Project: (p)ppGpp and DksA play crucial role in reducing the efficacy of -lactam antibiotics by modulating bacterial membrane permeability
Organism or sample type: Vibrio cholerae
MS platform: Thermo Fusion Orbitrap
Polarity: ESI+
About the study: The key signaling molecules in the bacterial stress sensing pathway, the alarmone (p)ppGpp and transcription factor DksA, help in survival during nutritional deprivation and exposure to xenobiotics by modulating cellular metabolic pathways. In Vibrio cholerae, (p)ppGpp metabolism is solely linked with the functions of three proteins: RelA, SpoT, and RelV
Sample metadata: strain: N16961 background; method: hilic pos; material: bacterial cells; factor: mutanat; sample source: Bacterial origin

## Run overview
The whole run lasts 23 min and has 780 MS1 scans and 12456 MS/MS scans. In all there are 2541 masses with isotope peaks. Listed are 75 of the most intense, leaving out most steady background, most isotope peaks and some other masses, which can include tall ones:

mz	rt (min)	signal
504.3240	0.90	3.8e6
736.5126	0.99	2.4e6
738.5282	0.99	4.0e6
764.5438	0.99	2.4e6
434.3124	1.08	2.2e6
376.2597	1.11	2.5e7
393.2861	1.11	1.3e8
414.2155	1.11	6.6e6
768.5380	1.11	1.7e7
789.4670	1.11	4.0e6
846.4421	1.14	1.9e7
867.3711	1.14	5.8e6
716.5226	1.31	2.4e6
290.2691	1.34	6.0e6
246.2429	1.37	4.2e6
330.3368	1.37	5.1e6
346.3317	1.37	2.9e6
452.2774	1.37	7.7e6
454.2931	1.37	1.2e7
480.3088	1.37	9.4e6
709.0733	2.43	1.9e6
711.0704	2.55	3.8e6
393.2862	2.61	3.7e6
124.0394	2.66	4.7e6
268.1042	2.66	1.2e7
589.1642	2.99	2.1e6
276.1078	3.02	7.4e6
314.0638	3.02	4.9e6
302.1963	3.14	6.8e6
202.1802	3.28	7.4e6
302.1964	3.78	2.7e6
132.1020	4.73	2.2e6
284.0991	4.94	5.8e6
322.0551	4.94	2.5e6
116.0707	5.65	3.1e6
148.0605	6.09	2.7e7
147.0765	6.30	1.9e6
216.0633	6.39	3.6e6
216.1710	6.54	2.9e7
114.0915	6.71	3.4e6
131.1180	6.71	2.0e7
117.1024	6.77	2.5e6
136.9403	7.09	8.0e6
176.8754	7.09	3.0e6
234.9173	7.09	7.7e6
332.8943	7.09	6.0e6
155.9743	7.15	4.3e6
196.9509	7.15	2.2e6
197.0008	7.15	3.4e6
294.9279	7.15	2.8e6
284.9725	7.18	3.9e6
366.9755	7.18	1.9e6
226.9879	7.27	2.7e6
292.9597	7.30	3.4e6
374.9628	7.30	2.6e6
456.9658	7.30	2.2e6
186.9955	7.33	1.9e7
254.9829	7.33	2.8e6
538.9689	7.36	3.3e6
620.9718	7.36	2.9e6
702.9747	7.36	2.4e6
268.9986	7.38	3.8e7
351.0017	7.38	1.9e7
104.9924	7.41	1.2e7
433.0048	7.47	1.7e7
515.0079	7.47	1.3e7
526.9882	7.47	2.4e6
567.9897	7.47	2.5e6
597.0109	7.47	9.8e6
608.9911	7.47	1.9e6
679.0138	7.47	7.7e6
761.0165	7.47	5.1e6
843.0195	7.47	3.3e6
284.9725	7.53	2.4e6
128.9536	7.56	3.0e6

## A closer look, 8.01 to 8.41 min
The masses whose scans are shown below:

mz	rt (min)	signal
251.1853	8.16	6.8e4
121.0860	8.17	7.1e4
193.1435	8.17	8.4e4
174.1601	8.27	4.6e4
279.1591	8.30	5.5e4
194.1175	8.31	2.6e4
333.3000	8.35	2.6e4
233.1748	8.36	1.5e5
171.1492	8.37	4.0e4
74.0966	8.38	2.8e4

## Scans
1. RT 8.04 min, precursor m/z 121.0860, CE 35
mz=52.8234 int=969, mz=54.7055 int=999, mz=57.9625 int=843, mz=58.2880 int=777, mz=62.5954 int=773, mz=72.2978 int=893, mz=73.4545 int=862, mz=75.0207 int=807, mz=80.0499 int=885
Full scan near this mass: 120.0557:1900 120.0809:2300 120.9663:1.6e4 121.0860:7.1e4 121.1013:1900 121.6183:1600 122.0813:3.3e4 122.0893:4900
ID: Tentative composition C5H13O3+. Much of the strong signal is not assigned to this ion.

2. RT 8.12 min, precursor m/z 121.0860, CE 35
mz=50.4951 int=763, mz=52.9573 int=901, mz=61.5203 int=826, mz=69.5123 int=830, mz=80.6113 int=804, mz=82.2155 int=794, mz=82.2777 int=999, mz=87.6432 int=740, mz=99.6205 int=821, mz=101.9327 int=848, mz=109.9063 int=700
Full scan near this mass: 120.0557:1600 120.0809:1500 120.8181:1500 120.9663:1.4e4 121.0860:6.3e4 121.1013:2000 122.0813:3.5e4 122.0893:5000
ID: Tentative composition C5H13O3+. Much of the strong signal is not assigned to this ion.

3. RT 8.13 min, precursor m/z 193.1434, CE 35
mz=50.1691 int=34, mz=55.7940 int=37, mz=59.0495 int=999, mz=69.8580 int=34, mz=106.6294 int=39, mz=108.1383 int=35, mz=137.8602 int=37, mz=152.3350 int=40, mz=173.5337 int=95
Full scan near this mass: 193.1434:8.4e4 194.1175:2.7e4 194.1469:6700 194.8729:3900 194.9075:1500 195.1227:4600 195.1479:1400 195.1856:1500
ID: Composition C9H21O4+; not identified further.
Peak assignments: 59.0495 C3H7O+

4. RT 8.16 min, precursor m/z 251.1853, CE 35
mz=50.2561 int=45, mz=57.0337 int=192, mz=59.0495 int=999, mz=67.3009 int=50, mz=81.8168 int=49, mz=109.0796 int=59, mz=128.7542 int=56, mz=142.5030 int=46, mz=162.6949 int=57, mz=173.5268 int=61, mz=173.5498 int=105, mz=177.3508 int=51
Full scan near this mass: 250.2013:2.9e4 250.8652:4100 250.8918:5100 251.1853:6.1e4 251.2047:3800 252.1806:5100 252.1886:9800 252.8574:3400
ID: Composition C12H27O5+; not identified further.
Possible structures for C12H26O5 [M+H]+ (probability): 40% Tetrapropylene glycol, CC(O)COC(C)COC(C)COC(C)CO; 21% CC(O)COC(C)COCC(C)OCC(C)O; 7% CCC(O)OC(C)COCC(C)OC(O)CC; 32% other
Peak assignments: 57.0337 C3H5O+; 59.0495 C3H7O+

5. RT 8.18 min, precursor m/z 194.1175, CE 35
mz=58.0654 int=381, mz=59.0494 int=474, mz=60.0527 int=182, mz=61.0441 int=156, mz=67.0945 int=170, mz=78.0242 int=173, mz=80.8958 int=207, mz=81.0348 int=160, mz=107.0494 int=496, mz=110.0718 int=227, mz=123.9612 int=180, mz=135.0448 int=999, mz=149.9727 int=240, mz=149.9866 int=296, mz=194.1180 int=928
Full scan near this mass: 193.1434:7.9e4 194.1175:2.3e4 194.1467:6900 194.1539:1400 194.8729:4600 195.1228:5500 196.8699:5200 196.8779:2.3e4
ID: Likely formula C11H15NO2 ([M+H]+, ion C11H16NO2+).
Peak assignments: 58.0654 C3H8N+; 59.0494 C3H7O+; 81.0348 C5H5O+; 107.0494 C7H7O+; 135.0448 C8H7O2+; 194.1180 C11H16NO2+ precursor

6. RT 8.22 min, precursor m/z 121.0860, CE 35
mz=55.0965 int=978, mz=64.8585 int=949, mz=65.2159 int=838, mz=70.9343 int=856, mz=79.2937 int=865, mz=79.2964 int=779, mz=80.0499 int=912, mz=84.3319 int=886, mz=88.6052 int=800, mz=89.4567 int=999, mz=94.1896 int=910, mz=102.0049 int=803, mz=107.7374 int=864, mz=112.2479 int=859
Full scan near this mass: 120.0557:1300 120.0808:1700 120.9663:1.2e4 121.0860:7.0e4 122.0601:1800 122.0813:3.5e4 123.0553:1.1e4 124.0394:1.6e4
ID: Likely formula C5H12O3 ([M+H]+, ion C5H13O3+). Much of the strong signal is not assigned to this ion.

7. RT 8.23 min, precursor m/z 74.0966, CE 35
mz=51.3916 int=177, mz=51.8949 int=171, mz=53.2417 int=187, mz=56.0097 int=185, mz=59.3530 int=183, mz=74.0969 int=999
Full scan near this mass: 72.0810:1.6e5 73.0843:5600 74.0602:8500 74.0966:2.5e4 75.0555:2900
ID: Composition C4H12N+; not identified further. This scan alone may not settle the call.

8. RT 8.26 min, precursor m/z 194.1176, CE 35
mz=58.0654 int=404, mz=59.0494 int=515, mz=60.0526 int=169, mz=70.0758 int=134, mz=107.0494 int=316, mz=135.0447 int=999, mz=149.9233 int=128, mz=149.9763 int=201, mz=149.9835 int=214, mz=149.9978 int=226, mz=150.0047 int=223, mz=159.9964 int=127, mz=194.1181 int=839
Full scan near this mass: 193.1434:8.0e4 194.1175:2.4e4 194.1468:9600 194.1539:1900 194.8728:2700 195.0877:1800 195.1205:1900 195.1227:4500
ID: Composition C11H16NO2+; not identified further.
Possible structures for C11H16NO2 [M]+ (probability): 22% (4-carboxyphenyl)methyl-trimethylazanium, C[N+](C)(C)Cc1ccc(C(=O)O)cc1; 78% other
Peak assignments: 58.0654 C3H8N+; 59.0494 C3H7O+; 107.0494 C7H7O+; 135.0447 C8H7O2+; 194.1181 C11H16NO2+ precursor

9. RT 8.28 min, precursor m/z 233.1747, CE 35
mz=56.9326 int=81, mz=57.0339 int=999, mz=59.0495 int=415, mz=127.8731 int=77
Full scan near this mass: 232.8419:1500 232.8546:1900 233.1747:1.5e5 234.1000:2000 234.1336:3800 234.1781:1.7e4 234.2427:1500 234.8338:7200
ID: Composition C12H25O4+; not identified further.
Possible structures (probability): 6% 3-[3-(3-prop-2-enoxypropoxy)propoxy]propan-1-ol, C=CCOCCCOCCCOCCCO as [M+H]+; 5% Tetrapropylene glycol, CC(O)COC(C)COC(C)COC(C)CO as [M+H-H2O]+; 3% CC=COC(C)COCC(C)OCC(C)O as [M+H]+ (in silico); 86% other
Peak assignments: 57.0339 C3H5O+; 59.0495 C3H7O+

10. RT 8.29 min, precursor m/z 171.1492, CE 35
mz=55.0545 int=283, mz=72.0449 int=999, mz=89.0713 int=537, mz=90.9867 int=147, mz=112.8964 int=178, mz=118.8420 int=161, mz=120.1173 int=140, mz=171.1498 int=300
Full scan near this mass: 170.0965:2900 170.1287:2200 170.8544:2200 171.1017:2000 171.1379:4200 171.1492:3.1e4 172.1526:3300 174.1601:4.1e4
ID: Likely formula C9H18N2O ([M+H]+, ion C9H19N2O+).
Possible structures for C9H18N2O [M+H]+ (probability): 25% 3-Cyclohexyl-1,1-dimethylurea, CN(C)C(=O)NC1CCCCC1; 75% other
Peak assignments: 55.0545 C4H7+; 72.0449 C3H6NO+; 89.0713 C3H9N2O+; 171.1498 C9H19N2O+ precursor

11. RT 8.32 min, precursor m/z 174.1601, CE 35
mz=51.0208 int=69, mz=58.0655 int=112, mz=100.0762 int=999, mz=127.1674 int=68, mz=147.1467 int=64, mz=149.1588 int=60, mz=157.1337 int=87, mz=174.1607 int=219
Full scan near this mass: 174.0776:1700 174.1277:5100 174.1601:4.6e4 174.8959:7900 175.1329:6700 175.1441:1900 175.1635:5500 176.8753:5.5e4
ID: Likely formula C8H19N3O ([M+H]+, ion C8H20N3O+). Class: Carboxylic acids and derivatives.
Possible structures for C8H19N3O [M+H]+ (probability): 63% N-[3-(3-aminopropylamino)propyl]acetamide, CC(=O)NCCCNCCCN; 37% other
Peak assignments: 58.0655 C3H8N+; 100.0762 C5H10NO+; 157.1337 C8H17N2O+; 174.1607 C8H20N3O+ precursor

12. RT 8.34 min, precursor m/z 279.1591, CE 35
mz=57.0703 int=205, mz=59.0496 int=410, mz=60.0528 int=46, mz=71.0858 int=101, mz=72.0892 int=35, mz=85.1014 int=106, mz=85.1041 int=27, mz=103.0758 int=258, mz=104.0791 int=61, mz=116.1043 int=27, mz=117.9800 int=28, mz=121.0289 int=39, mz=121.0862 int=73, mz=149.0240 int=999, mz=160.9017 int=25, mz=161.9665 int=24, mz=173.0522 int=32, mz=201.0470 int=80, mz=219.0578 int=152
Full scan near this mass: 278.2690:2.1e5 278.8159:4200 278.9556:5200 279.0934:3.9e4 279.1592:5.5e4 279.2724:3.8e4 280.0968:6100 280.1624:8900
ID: Composition C16H23O4+; not identified further. Class: Benzene and substituted derivatives.
Possible structures for C16H22O4 [M+H]+ (probability): 15% Octyl hydrogen phthalate, CCCCCCCCOC(=O)c1ccccc1C(=O)O; 6% Diisobutyl phthalate, CC(C)COC(=O)c1ccccc1C(=O)OCC(C)C; 5% Dibutyl phthalate, CCCCOC(=O)c1ccccc1C(=O)OCCCC; 74% other
Peak assignments: 57.0703 C4H9+; 59.0496 C3H7O+; 71.0858 C5H11+; 85.1014 C6H13+; 103.0758 C5H11O2+; 121.0862 C5H13O3+; 149.0240 C8H5O3+

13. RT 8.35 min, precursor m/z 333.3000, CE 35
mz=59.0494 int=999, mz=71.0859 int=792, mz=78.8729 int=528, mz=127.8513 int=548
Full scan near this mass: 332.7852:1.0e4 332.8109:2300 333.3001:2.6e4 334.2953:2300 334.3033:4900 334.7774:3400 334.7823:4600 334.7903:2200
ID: Composition C19H41O4+; not identified further.
Possible structures for C19H40O4 [M+H]+ (probability): 28% CC(COC(C)COC(C)C(C)C)OCC(C)OC(C)C(C)C; 4% CCC(C)COC(C)COC(C)COC(C)COC(C)C(C)C; 68% other
Peak assignments: 59.0494 C3H7O+; 71.0859 C5H11+

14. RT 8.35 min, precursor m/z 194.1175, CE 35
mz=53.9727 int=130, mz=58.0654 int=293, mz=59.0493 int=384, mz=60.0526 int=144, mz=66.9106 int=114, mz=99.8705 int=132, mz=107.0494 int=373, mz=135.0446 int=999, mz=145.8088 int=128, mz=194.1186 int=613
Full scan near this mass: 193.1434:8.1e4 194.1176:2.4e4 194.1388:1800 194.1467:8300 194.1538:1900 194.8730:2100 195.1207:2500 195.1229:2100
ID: Composition C11H16NO2+; not identified further.
Possible structures for C11H16NO2 [M]+ (probability): 33% (4-carboxyphenyl)methyl-trimethylazanium, C[N+](C)(C)Cc1ccc(C(=O)O)cc1; 67% other
Peak assignments: 58.0654 C3H8N+; 59.0493 C3H7O+; 107.0494 C7H7O+; 135.0446 C8H7O2+; 194.1186 C11H16NO2+ precursor

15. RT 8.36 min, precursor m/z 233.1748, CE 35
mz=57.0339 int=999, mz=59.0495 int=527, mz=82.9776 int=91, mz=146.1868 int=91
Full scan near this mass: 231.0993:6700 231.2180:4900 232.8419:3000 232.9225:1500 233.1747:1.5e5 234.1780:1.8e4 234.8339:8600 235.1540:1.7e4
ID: Composition C12H25O4+; not identified further.
Possible structures (probability): 6% Tetrapropylene glycol, CC(O)COC(C)COC(C)COC(C)CO as [M+H-H2O]+; 5% 3-[3-(3-prop-2-enoxypropoxy)propoxy]propan-1-ol, C=CCOCCCOCCCOCCCO as [M+H]+; 3% CC=COC(C)COCC(C)OCC(C)O as [M+H]+ (in silico); 86% other
Peak assignments: 57.0339 C3H5O+; 59.0495 C3H7O+

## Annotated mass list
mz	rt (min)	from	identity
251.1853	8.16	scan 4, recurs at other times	C12H27O5+ (perhaps background, or a peak's tail)
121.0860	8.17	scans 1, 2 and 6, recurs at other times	probably C5H12O3 [M+H]+ (the spectrum may be mixed) (perhaps background, or a peak's tail)
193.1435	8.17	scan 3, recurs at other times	C9H21O4+ (perhaps background, or a peak's tail)
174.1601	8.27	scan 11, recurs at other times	probably C8H19N3O [M+H]+ (perhaps background, or a peak's tail)
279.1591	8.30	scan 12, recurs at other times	C16H23O4+ (perhaps background, or a peak's tail)
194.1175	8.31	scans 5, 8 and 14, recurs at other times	probably C11H15NO2 [M+H]+ (perhaps background, or a peak's tail)
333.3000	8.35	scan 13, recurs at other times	C19H41O4+ (perhaps background, or a peak's tail)
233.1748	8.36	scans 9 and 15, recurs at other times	C12H25O4+ (perhaps background, or a peak's tail)
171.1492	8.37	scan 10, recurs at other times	probably C9H18N2O [M+H]+ (perhaps background, or a peak's tail)
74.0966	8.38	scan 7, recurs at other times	probably C4H12N+ (perhaps background, or a peak's tail)